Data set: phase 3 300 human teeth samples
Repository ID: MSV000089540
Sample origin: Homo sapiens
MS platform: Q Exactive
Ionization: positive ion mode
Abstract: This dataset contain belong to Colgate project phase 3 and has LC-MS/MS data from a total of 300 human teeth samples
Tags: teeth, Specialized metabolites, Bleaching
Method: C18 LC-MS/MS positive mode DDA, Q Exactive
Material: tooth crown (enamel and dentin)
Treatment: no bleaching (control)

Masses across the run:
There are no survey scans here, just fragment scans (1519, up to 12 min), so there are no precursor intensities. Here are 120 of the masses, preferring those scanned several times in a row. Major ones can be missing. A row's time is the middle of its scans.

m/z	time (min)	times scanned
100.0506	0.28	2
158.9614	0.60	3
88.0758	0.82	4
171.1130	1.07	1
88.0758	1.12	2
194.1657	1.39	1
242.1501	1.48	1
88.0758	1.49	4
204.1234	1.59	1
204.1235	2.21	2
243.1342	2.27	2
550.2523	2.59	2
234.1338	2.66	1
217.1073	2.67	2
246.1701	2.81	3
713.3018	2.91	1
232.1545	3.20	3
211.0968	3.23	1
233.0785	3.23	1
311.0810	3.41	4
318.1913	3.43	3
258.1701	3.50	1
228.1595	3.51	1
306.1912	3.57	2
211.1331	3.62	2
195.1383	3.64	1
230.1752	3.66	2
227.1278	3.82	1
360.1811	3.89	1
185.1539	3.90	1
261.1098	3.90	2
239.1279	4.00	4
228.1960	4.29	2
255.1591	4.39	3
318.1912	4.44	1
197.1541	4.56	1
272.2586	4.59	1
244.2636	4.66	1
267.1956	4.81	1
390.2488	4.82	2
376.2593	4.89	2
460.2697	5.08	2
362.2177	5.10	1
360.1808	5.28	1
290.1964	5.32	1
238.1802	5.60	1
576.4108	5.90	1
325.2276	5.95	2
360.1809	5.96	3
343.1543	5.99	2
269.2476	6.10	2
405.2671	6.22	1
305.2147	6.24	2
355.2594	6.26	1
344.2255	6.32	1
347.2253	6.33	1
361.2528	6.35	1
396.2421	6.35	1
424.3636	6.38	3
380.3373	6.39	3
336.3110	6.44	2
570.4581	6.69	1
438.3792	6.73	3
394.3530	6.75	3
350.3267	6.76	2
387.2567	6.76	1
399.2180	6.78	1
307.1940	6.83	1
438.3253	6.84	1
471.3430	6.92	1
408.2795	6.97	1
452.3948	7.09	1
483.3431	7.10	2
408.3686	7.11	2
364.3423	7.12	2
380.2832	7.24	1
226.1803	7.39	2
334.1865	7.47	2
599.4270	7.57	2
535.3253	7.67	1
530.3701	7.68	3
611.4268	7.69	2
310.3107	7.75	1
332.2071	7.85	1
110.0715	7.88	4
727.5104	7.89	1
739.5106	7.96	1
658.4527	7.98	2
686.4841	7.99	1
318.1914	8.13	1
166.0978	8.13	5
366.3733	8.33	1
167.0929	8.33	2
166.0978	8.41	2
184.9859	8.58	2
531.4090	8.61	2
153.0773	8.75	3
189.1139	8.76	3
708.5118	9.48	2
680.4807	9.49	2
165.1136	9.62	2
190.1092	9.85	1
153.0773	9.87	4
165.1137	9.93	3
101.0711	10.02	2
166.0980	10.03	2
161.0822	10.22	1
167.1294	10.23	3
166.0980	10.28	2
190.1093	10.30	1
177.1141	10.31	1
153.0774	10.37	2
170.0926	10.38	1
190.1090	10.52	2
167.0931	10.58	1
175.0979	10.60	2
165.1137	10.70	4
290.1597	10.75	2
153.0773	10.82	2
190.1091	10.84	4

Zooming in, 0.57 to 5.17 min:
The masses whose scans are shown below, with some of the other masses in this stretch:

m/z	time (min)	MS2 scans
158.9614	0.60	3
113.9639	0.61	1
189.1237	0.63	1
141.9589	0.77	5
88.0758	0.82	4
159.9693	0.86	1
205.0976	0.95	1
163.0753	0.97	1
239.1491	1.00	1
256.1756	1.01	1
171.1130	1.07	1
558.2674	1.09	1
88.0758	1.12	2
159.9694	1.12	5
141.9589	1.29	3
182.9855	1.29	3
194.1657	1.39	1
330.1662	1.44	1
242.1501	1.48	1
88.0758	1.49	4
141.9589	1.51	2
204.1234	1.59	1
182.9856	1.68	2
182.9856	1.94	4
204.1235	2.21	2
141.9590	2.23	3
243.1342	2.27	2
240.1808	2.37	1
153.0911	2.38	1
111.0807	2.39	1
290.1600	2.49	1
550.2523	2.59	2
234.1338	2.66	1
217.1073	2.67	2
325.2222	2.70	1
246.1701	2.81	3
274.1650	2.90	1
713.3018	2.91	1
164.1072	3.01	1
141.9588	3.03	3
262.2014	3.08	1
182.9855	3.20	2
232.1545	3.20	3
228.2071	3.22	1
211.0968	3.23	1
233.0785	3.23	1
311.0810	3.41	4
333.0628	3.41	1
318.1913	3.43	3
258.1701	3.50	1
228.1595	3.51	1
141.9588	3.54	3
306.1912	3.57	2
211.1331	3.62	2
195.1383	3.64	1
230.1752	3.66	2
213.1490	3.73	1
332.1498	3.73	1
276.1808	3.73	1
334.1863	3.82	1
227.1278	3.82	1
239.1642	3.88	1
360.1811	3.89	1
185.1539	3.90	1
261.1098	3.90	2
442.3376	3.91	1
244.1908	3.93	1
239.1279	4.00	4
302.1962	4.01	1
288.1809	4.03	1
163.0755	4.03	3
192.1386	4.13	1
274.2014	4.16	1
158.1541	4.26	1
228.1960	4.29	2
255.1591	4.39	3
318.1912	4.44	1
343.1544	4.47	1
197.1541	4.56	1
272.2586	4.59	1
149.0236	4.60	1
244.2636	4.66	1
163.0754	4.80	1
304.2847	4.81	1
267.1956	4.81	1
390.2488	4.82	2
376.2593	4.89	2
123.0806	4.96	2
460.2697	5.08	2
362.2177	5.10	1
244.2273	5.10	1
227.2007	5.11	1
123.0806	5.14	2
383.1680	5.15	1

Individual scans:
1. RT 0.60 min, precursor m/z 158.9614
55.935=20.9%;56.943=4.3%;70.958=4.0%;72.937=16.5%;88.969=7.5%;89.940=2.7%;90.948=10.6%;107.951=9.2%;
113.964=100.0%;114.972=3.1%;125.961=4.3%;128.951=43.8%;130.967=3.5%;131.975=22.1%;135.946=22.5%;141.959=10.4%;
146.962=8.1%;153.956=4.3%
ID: Reads as salt cluster ion. Confidence 0.80.

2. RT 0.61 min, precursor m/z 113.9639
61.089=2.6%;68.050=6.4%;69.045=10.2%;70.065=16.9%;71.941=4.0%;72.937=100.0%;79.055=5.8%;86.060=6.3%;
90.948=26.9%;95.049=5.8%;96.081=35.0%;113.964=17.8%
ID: Reads as iron adduct ion (FeC2H4NO+). Confidence 0.97.

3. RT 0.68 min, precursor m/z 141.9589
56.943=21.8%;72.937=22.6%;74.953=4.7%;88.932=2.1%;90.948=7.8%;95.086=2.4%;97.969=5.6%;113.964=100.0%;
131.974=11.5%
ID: Reads as inorganic or metal-containing ion. Confidence 0.80.

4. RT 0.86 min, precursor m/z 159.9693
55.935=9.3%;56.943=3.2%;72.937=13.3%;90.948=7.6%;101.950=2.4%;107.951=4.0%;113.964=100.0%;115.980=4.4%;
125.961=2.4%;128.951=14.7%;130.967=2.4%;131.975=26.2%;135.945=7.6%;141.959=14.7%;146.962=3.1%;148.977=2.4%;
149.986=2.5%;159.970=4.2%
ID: Reads as inorganic or metal-containing ion. Confidence 0.80.

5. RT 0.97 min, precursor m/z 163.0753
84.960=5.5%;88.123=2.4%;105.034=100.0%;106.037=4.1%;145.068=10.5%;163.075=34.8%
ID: Ion formula C10H11O2+; adduct and structure open. This scan alone may not settle the call. Confidence 0.98.
Ranked candidates for C10H10O2 [M+H]+: Allyl benzoate, C=CCOC(=O)c1ccccc1: 43%; Benzoylacetone, CC(=O)CC(=O)c1ccccc1: 16%; not listed: 41%
Peaks: m/z 163.075 C10H11O2+ (precursor); m/z 105.034 C7H5O+ loss of C3H6O

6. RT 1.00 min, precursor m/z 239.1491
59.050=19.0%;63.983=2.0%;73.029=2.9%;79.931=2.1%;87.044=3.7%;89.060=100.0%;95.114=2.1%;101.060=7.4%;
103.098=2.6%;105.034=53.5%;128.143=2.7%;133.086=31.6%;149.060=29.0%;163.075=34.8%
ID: [M+H]+ of C10H22O6; best candidate, uncertain: pentaethylene glycol, OCCOCCOCCOCCOCCO. Confidence 0.52.
Ranked candidates for C10H22O6 [M+H]+: pentaethylene glycol, OCCOCCOCCOCCOCCO: 52%; not listed: 48%
Peaks: m/z 133.086 C6H13O3+; m/z 105.034 C7H5O+; m/z 101.060 C5H9O2+; m/z 89.060 C4H9O2+; m/z 59.050 C3H7O+

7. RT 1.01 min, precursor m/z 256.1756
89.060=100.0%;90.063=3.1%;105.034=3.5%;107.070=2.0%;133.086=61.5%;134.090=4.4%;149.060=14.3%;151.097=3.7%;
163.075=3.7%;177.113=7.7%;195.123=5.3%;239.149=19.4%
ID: Comes out with scan 6, and together they fit one molecule, C10H22O6, as [M+H]+ there and [M+NH4]+ here. Likely pentaethylene glycol, OCCOCCOCCOCCOCCO (C10H22O6, [M+NH4]+). Confidence 0.89. Likely class: Organooxygen compounds.
Ranked candidates for C10H22O6 [M+NH4]+: pentaethylene glycol, OCCOCCOCCOCCOCCO: 89%; not listed: 11%
Peaks: m/z 239.149 C10H23O6+ loss of NH3; m/z 195.123 C8H19O5+ loss of C2H7NO; m/z 177.113 C8H17O4+; m/z 133.086 C6H13O3+; m/z 89.060 C4H9O2+

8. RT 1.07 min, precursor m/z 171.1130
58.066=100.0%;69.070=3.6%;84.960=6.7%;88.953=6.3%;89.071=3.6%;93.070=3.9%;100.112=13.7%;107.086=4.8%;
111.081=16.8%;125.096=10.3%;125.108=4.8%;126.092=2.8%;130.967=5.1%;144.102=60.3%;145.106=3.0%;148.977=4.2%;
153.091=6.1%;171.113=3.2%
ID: Likely formula C8H14N2O2 ([M+H]+, ion C8H15N2O2+). Confidence 0.87. Likely class: Carboxylic acids and derivatives.
Peaks: m/z 171.113 C8H15N2O2+ (precursor); m/z 144.102 C7H14NO2+ loss of HCN; m/z 125.108 C7H13N2+ loss of CH2O2; m/z 111.081 C7H11O+ loss of CH4N2O; m/z 100.112 C6H14N+ loss of C2HNO2; m/z 58.066 C3H8N+

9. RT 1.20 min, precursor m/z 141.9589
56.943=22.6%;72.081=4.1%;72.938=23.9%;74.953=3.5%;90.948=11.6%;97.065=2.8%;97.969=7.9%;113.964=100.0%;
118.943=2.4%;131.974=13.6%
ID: Reads as inorganic or metal-containing ion. Confidence 0.80.

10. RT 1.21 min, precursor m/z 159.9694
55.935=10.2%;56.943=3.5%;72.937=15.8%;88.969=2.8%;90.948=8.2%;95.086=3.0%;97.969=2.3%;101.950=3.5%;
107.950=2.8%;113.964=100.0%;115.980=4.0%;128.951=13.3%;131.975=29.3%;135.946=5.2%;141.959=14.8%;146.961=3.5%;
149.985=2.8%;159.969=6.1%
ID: Reads as inorganic or metal-containing ion. Confidence 0.80.

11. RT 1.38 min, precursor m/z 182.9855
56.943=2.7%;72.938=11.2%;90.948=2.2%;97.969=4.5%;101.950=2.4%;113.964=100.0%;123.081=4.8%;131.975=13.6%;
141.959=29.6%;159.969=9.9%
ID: Reads as inorganic or metal-containing ion. Confidence 0.80.

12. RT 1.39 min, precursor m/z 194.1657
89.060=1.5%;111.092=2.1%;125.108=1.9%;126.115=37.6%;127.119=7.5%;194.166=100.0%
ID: Ion formula probably C11H20N3+. Another ion of the same compound would help confirm this. Confidence 0.54.
Peaks: m/z 194.166 C11H20N3+ (precursor); m/z 125.108 C7H13N2+ loss of C4H7N; m/z 111.092 C6H11N2+ loss of C5H9N

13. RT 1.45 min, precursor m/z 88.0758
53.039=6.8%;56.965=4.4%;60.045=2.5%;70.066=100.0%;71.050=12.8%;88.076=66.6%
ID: Likely formula C4H9NO ([M+H]+, ion C4H10NO+). This scan alone may not settle the call. Confidence 0.89.
Ranked candidates for C4H9NO [M+H]+: 3-iminobutan-2-ol, CC(=N)C(C)O: 12%; 4-iminobutan-2-ol, CC(O)CC=N: 7%; 4-iminobutan-1-ol, N=CCCCO: 5%; not listed: 76%
Peaks: m/z 88.076 C4H10NO+ (precursor); m/z 71.050 C4H7O+ loss of NH3; m/z 70.066 C4H8N+ loss of H2O; m/z 53.039 C4H5+ loss of H2O + NH3

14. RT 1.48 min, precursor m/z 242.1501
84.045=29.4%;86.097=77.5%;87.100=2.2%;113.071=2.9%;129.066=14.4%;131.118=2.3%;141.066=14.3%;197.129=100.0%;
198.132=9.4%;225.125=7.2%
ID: [M+H]+ of C11H19N3O3; a weak lead is CC(C)CC1NC(=O)C(CCC(N)=O)NC1=O or something close to it. Confidence 0.51. Likely class: Carboxylic acids and derivatives.
Peaks: m/z 225.125 C11H17N2O3+ loss of NH3; m/z 197.129 C10H17N2O2+ loss of CH3NO; m/z 141.066 C6H9N2O2+; m/z 129.066 C5H9N2O2+; m/z 86.097 C5H12N+; m/z 84.045 C4H6NO+

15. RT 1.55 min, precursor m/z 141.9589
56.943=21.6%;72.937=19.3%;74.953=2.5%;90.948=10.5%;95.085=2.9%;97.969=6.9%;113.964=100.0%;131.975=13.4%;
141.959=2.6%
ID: Reads as inorganic or metal-containing ion. Confidence 0.80.

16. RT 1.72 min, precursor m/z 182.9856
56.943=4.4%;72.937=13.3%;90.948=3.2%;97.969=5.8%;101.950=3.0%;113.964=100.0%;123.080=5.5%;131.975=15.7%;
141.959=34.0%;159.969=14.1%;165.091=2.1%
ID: Reads as inorganic or metal-containing ion. Confidence 0.80.

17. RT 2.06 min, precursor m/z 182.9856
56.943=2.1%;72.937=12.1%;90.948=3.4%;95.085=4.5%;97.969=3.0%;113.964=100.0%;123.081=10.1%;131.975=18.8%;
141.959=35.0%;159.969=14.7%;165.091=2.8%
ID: Reads as inorganic or metal-containing ion. Confidence 0.80.

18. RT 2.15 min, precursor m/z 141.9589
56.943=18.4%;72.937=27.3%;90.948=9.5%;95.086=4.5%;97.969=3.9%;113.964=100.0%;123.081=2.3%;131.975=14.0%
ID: Reads as inorganic or metal-containing ion. Confidence 0.80.

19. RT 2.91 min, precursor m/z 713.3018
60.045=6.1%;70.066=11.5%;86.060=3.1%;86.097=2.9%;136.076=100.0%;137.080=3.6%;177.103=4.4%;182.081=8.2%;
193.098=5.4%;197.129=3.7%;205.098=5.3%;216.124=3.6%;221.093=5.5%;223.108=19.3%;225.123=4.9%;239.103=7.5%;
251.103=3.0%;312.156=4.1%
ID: Small ions: 136.076 C8H10NO+, 70.066 C4H8N+, 60.045 C2H6NO+. No formula scored well. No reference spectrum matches.

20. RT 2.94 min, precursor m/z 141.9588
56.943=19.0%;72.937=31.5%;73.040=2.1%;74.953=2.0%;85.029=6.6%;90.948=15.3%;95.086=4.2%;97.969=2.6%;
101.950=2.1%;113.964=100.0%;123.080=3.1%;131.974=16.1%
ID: Reads as inorganic or metal-containing ion. Confidence 0.80.

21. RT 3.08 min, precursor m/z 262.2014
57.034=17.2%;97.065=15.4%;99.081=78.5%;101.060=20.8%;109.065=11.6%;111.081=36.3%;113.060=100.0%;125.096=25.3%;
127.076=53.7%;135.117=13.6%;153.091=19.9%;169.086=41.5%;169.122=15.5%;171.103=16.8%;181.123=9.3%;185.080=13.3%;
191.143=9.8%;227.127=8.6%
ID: Likely formula C13H24O4 ([M+NH4]+, ion C13H28NO4+). Confidence 0.82.
Peaks: m/z 191.143 C13H19O+; m/z 181.123 C11H17O2+; m/z 169.122 C10H17O2+; m/z 135.117 C10H15+; m/z 127.076 C7H11O2+; m/z 125.096 C8H13O+; m/z 113.060 C6H9O2+; m/z 111.081 C7H11O+; m/z 109.065 C7H9O+; m/z 101.060 C5H9O2+; m/z 99.081 C6H11O+; m/z 97.065 C6H9O+; m/z 57.034 C3H5O+

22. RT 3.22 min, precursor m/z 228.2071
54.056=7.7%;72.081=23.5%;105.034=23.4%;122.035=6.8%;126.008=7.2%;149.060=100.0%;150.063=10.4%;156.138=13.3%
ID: Ion formula probably C12H26N3O+. This scan alone may not settle the call. Much of the strong signal is not assigned to this ion.

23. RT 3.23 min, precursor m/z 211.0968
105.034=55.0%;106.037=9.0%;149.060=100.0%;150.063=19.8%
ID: Likely 2-(2-Hydroxyethoxy)ethyl benzoate, O=C(OCCOCCO)c1ccccc1 (C11H14O4, [M+H]+). Confidence 0.76. Likely class: Benzene and substituted derivatives.
Ranked candidates for C11H14O4 [M+H]+: 2-(2-Hydroxyethoxy)ethyl benzoate, O=C(OCCOCCO)c1ccccc1: 76%; not listed: 24%
Peaks: m/z 149.060 C9H9O2+ loss of C2H6O2; m/z 105.034 C7H5O+ benzoyl

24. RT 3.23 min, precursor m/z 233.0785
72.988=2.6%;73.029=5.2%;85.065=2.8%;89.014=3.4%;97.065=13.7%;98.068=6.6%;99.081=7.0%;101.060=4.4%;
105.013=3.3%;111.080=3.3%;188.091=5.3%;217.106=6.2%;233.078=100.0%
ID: Comes out with scan 23, and the two masses fit one molecule, C11H14O4, as [M+H]+ there and [M+Na]+ here. [M+Na]+ of C11H14O4; best candidate, uncertain: 2-(2-Hydroxyethoxy)ethyl benzoate, O=C(OCCOCCO)c1ccccc1. Confidence 0.57. Likely class: Benzene and substituted derivatives. Another ion of the same compound would help confirm this.
Peaks: m/z 233.078 C11H14NaO4+ (precursor); m/z 111.080 C7H11O+; m/z 101.060 C5H9O2+; m/z 99.081 C6H11O+; m/z 97.065 C6H9O+; m/z 85.065 C5H9O+; m/z 73.029 C3H5O2+

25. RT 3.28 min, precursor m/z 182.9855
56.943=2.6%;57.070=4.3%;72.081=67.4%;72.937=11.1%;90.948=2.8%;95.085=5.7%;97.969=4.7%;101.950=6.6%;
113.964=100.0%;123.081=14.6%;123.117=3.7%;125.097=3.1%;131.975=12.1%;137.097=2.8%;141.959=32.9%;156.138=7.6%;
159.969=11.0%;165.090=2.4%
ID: Reads as iron adduct ion (FeC5H7N2O2+). Confidence 0.82.

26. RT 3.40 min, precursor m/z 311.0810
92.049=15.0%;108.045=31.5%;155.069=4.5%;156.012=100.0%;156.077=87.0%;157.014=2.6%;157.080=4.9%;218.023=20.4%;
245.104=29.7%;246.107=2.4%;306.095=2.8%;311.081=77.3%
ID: C12H14N4O4S, seen as [M+H]+. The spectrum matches Sulfadimethoxine, COc1cc(NS(=O)(=O)c2ccc(N)cc2)nc(OC)n1 (MSI level 2). Alternative with the same formula: Sulfadoxine (COc1ncnc(NS(=O)(=O)c2ccc(N)cc2)c1OC). Compound class: Benzene and substituted derivatives.
Peaks: m/z 311.081 C12H15N4O4S+ (precursor); m/z 245.104 C12H13N4O2+ loss of H2O2S; m/z 218.023 C6H8N3O4S+ loss of C6H7N; m/z 156.077 C6H10N3O2+; m/z 156.012 C6H6NO2S+; m/z 108.045 C6H6NO+; m/z 92.049 C6H6N+

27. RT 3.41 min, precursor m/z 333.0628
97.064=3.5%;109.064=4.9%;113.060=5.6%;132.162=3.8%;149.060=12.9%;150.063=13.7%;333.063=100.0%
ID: Elutes with scan 26, and together they fit one molecule, C12H14N4O4S, as [M+H]+ there and [M+Na]+ here. Likely Sulfadimethoxine, COc1cc(NS(=O)(=O)c2ccc(N)cc2)nc(OC)n1 (C12H14N4O4S, [M+Na]+). Confidence 0.74. Likely class: Benzene and substituted derivatives. Another ion of the same compound would help confirm this.
Peaks: m/z 333.063 C12H14N4NaO4S+ (precursor); m/z 149.060 C9H9O2+; m/z 113.060 C6H9O2+; m/z 109.064 C7H9O+; m/z 97.064 C6H9O+

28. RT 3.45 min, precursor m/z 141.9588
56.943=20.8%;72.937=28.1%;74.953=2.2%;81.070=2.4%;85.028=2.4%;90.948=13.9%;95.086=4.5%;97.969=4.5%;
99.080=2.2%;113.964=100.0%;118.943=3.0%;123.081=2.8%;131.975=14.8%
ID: Reads as iron adduct ion (FeC3H4NO2+). Confidence 0.97.

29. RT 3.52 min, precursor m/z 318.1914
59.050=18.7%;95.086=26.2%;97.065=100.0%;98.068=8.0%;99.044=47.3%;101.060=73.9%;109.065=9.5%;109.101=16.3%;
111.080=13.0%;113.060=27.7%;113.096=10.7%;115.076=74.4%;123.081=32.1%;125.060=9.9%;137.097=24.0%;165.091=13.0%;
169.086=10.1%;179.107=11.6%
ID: Likely formula C15H24O6 ([M+NH4]+, ion C15H28NO6+). Confidence 0.89.
Ranked candidates for C15H24O6 [M+NH4]+: CC=COC1C(C2COC(C)(C)O2)OC2OC(C)(C)OC21: 11%; not listed: 89%
Peaks: m/z 169.086 C9H13O3+; m/z 165.091 C10H13O2+; m/z 137.097 C9H13O+; m/z 125.060 C7H9O2+; m/z 123.081 C8H11O+; m/z 115.076 C6H11O2+; m/z 113.096 C7H13O+; m/z 113.060 C6H9O2+; m/z 111.080 C7H11O+; m/z 109.101 C8H13+; m/z 109.065 C7H9O+; m/z 101.060 C5H9O2+; m/z 99.044 C5H7O2+; m/z 97.065 C6H9O+; m/z 95.086 C7H11+; m/z 59.050 C3H7O+

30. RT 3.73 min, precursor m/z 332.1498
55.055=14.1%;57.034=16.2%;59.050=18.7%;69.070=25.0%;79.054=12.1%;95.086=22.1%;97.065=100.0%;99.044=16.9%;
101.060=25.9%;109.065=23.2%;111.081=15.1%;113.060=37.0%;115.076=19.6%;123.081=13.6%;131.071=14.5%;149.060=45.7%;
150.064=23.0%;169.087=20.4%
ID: Ion formula probably C18H22NO5+. Confidence 0.59.
Peaks: m/z 169.087 C9H13O3+; m/z 149.060 C9H9O2+; m/z 131.071 C6H11O3+; m/z 123.081 C8H11O+; m/z 115.076 C6H11O2+; m/z 113.060 C6H9O2+; m/z 111.081 C7H11O+; m/z 109.065 C7H9O+; m/z 101.060 C5H9O2+; m/z 99.044 C5H7O2+; m/z 97.065 C6H9O+; m/z 95.086 C7H11+; m/z 79.054 C6H7+; m/z 69.070 C5H9+; m/z 59.050 C3H7O+; m/z 57.034 C3H5O+; m/z 55.055 C4H7+

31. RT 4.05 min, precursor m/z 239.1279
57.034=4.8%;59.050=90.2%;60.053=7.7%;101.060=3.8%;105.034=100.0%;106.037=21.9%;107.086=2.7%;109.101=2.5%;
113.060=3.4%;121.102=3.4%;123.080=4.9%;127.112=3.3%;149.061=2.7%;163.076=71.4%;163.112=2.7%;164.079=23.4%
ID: Likely formula C13H18O4 ([M+H]+, ion C13H19O4+). Confidence 0.97. Likely class: Benzene and substituted derivatives.
Ranked candidates for C13H18O4 [M+H]+: 1-(1-hydroxypropan-2-yloxy)propan-2-yl benzoate, CC(CO)OCC(C)OC(=O)c1ccccc1: 5%; 3-(3-hydroxypropoxy)propyl benzoate, O=C(OCCCOCCCO)c1ccccc1: 4%; 1-(2-hydroxypropoxy)propan-2-yl benzoate, CC(O)COCC(C)OC(=O)c1ccccc1: 3%; not listed: 88%
Peaks: m/z 163.076 C10H11O2+ loss of C3H8O2; m/z 123.080 C8H11O+; m/z 105.034 C7H5O+; m/z 59.050 C3H7O+; m/z 57.034 C3H5O+

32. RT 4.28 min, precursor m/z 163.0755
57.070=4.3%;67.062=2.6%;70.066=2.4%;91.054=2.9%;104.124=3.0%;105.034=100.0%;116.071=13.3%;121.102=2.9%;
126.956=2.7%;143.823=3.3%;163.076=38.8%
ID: Ion formula C10H11O2+; adduct and structure open. Confidence 1.00.
Ranked candidates for C10H10O2 [M+H]+: Benzoylacetone, CC(=O)CC(=O)c1ccccc1: 48%; Allyl benzoate, C=CCOC(=O)c1ccccc1: 10%; not listed: 42%
Peaks: m/z 163.076 C10H11O2+ (precursor); m/z 105.034 C7H5O+ loss of C3H6O

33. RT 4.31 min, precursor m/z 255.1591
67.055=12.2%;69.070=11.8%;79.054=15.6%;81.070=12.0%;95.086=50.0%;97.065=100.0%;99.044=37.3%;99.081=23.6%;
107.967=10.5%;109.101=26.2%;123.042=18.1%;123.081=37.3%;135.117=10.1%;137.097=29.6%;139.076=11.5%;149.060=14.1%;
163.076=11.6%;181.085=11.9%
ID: Likely formula C14H22O4 ([M+H]+, ion C14H23O4+). Confidence 0.91.
Peaks: m/z 139.076 C8H11O2+; m/z 137.097 C9H13O+; m/z 135.117 C10H15+; m/z 123.081 C8H11O+; m/z 109.101 C8H13+; m/z 99.081 C6H11O+; m/z 99.044 C5H7O2+; m/z 97.065 C6H9O+; m/z 95.086 C7H11+; m/z 81.070 C6H9+; m/z 79.054 C6H7+; m/z 69.070 C5H9+; m/z 67.055 C5H7+

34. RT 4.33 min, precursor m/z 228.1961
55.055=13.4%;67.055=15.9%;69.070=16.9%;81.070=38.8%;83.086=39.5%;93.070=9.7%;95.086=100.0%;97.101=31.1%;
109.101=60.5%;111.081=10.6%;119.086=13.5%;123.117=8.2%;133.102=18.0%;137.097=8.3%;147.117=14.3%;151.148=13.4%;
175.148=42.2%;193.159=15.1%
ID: Ion formula C13H26NO2+; adduct and structure open. Confidence 1.00. Likely class: Fatty Acyls.
Peaks: m/z 193.159 C13H21O+ loss of H2O + NH3; m/z 175.148 C13H19+ loss of 2 H2O + NH3; m/z 151.148 C11H19+ loss of C2H7NO2; m/z 147.117 C11H15+; m/z 133.102 C10H13+; m/z 123.117 C9H15+; m/z 119.086 C9H11+; m/z 111.081 C7H11O+; m/z 109.101 C8H13+; m/z 97.101 C7H13+; m/z 95.086 C7H11+; m/z 93.070 C7H9+; m/z 83.086 C6H11+; m/z 81.070 C6H9+; m/z 69.070 C5H9+; m/z 67.055 C5H7+; m/z 55.055 C4H7+

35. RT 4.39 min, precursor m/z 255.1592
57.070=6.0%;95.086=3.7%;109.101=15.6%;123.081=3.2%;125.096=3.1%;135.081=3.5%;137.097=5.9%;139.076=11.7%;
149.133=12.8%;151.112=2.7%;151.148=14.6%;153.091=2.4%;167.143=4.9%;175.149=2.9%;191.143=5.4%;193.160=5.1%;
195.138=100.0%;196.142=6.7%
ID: Ion formula C14H23O4+; adduct and structure open. Confidence 0.99.
Peaks: m/z 195.138 C12H19O2+ loss of C2H4O2; m/z 193.160 C13H21O+ loss of CH2O3; m/z 191.143 C13H19O+ loss of CH2O2 + H2O; m/z 167.143 C11H19O+ loss of C3H4O3; m/z 151.148 C11H19+; m/z 149.133 C11H17+; m/z 139.076 C8H11O2+; m/z 137.097 C9H13O+; m/z 109.101 C8H13+; m/z 57.070 C4H9+

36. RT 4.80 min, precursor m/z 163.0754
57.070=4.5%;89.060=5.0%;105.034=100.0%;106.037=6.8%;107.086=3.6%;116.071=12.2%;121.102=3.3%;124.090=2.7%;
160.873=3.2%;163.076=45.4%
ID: Ion formula C10H11O2+; adduct and structure open. Confidence 1.00.
Ranked candidates for C10H10O2 [M+H]+: Benzoylacetone, CC(=O)CC(=O)c1ccccc1: 30%; Allyl benzoate, C=CCOC(=O)c1ccccc1: 10%; not listed: 60%
Peaks: m/z 163.076 C10H11O2+ (precursor); m/z 105.034 C7H5O+ loss of C3H6O

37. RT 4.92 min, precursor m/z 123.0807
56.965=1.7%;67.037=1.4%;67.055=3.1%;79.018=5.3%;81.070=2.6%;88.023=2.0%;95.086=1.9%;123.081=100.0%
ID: Likely formula C8H10O ([M+H]+, ion C8H11O+). Confidence 0.93.
Peaks: m/z 123.081 C8H11O+ (precursor); m/z 95.086 C7H11+ loss of CO; m/z 81.070 C6H9+ loss of C2H2O; m/z 79.018 C5H3O+ loss of C3H8; m/z 67.055 C5H7+ loss of C3H4O

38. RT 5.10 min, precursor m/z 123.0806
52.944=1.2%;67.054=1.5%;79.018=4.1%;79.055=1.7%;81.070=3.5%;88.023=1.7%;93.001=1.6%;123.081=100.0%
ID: Likely formula C8H10O ([M+H]+, ion C8H11O+). Confidence 0.98.
Ranked candidates for C8H10O [M+H]+: 3-methylbenzyl alcohol, Cc1cccc(CO)c1: 20%; 3-methylidenebicyclo[2.2.1]hept-5-en-2-ol, C=C1C2C=CC(C2)C1O: 6%; 7-methylbicyclo[2.2.1]hept-5-en-2-one, CC1C2C=CC1C(=O)C2: 4%; not listed: 70%
Peaks: m/z 123.081 C8H11O+ (precursor); m/z 81.070 C6H9+ loss of C2H2O; m/z 79.055 C6H7+ loss of C2H4O; m/z 79.018 C5H3O+ loss of C3H8; m/z 67.054 C5H7+ loss of C3H4O

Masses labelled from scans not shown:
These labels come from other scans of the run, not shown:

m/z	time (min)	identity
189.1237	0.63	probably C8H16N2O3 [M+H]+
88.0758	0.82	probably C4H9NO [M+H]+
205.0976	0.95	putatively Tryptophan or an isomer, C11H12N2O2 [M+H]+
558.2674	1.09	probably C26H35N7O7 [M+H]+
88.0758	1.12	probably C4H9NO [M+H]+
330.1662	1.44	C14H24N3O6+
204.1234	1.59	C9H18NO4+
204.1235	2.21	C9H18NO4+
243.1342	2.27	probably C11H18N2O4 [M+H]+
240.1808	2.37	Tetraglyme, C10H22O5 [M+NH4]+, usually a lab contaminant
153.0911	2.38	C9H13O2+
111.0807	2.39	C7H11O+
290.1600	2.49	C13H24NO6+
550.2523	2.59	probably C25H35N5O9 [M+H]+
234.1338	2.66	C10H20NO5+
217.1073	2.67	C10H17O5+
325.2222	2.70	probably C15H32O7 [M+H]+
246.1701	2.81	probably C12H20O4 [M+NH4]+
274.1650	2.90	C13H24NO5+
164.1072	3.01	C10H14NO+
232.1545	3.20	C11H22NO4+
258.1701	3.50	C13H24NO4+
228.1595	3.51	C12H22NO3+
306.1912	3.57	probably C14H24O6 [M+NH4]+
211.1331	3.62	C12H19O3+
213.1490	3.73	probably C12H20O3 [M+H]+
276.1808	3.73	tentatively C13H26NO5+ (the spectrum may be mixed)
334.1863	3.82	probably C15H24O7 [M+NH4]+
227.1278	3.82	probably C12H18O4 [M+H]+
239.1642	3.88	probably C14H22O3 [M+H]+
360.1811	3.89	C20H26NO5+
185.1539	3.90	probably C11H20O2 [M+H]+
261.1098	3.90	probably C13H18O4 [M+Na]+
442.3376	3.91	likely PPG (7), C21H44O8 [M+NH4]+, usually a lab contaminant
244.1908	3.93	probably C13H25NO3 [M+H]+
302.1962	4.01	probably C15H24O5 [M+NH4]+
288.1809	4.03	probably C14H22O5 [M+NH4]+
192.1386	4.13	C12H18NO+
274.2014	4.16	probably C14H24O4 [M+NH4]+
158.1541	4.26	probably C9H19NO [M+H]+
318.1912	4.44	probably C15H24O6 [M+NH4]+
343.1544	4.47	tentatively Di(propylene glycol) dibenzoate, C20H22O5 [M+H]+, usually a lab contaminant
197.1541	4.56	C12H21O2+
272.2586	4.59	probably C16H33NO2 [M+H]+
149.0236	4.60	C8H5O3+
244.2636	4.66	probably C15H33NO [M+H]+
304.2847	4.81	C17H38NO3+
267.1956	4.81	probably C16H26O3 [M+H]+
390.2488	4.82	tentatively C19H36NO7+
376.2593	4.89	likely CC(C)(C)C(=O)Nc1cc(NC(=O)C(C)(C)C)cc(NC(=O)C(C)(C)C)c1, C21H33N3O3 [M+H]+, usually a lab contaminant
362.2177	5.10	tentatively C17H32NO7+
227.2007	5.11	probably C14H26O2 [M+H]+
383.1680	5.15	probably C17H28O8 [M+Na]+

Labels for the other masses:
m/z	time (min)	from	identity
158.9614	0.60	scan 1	probably a salt cluster ion
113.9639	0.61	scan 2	probably an iron adduct ion
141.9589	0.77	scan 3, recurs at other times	probably an inorganic or metal-containing ion (perhaps background, or a peak's tail)
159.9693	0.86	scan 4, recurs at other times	probably an inorganic or metal-containing ion (perhaps background, or a peak's tail)
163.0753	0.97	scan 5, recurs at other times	probably C10H11O2+ (perhaps background, or a peak's tail)
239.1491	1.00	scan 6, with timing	probably [M+H]+ of the molecule that gives 256.1756 (likely pentaethylene glycol), usually a lab contaminant
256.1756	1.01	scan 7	likely pentaethylene glycol, C10H22O6 [M+NH4]+, usually a lab contaminant
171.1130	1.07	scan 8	probably C8H14N2O2 [M+H]+
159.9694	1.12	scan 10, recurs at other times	probably an inorganic or metal-containing ion (perhaps background, or a peak's tail)
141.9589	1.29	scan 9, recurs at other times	probably an inorganic or metal-containing ion (perhaps background, or a peak's tail)
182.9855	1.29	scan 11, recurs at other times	probably an inorganic or metal-containing ion (perhaps background, or a peak's tail)
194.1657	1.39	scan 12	tentatively C11H20N3+
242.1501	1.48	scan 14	tentatively CC(C)CC1NC(=O)C(CCC(N)=O)NC1=O or an isomer, C11H19N3O3 [M+H]+
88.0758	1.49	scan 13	probably C4H9NO [M+H]+
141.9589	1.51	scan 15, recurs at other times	probably an inorganic or metal-containing ion (perhaps background, or a peak's tail)
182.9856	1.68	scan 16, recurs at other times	probably an inorganic or metal-containing ion (perhaps background, or a peak's tail)
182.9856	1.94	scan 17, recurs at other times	probably an inorganic or metal-containing ion (perhaps background, or a peak's tail)
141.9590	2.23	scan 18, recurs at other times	probably an inorganic or metal-containing ion (perhaps background, or a peak's tail)
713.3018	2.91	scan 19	unlabelled
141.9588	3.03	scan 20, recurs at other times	probably an inorganic or metal-containing ion (perhaps background, or a peak's tail)
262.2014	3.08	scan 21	probably C13H24O4 [M+NH4]+
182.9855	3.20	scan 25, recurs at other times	probably an iron adduct ion (perhaps background, or a peak's tail)
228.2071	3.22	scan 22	tentatively C12H26N3O+ (the spectrum may be mixed)
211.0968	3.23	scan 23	likely 2-(2-Hydroxyethoxy)ethyl benzoate, C11H14O4 [M+H]+, usually a lab contaminant
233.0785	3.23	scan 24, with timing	probably [M+Na]+ of the molecule that gives 211.0968 (likely 2-(2-Hydroxyethoxy)ethyl benzoate), usually a lab contaminant
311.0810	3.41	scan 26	putatively Sulfadimethoxine or an isomer, C12H14N4O4S [M+H]+, often an added standard
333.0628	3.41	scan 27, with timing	probably [M+Na]+ of the molecule that gives 311.0810 (putatively Sulfadimethoxine or an isomer), often an added standard
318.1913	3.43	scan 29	probably C15H24O6 [M+NH4]+
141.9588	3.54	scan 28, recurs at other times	probably an iron adduct ion (perhaps background, or a peak's tail)
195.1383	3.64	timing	probably [M+H-H2O]+ of the molecule that gives 213.1490 (C12H20O3)
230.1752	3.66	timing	probably [M+NH4]+ of the molecule that gives 213.1490 (C12H20O3)
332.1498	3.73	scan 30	tentatively C18H22NO5+
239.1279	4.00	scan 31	probably C13H18O4 [M+H]+
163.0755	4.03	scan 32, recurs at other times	C10H11O2+ (perhaps background, or a peak's tail)
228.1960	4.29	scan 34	C13H26NO2+
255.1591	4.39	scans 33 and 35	probably C14H22O4 [M+H]+
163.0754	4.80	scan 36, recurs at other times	C10H11O2+ (perhaps background, or a peak's tail)
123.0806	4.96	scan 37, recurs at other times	probably C8H10O [M+H]+ (perhaps background, or a peak's tail)
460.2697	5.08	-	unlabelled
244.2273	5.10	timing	probably [M+NH4]+ of the molecule that gives 227.2007 (C14H26O2)
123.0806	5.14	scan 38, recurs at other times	probably C8H10O [M+H]+ (perhaps background, or a peak's tail)

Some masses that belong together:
- At 1.01 min, 2 masses probably come from one molecule, likely pentaethylene glycol (C10H22O6), usually a lab contaminant: 256.1756 [M+NH4]+ and 239.1491 [M+H]+.
- At 3.23 min, 2 masses probably come from one molecule, likely 2-(2-Hydroxyethoxy)ethyl benzoate (C11H14O4), usually a lab contaminant: 211.0968 [M+H]+ and 233.0785 [M+Na]+.
- At 3.41 min, 2 masses probably come from one molecule, putatively Sulfadimethoxine or an isomer (C12H14N4O4S), often an added standard: 311.0810 [M+H]+ and 333.0628 [M+Na]+.
- At 3.73 min, 3 masses probably come from one molecule, C12H20O3: 213.1490 [M+H]+, 230.1752 [M+NH4]+ and 195.1383 [M+H-H2O]+.
- At 5.11 min, 2 masses probably come from one molecule, C14H26O2: 227.2007 [M+H]+ and 244.2273 [M+NH4]+.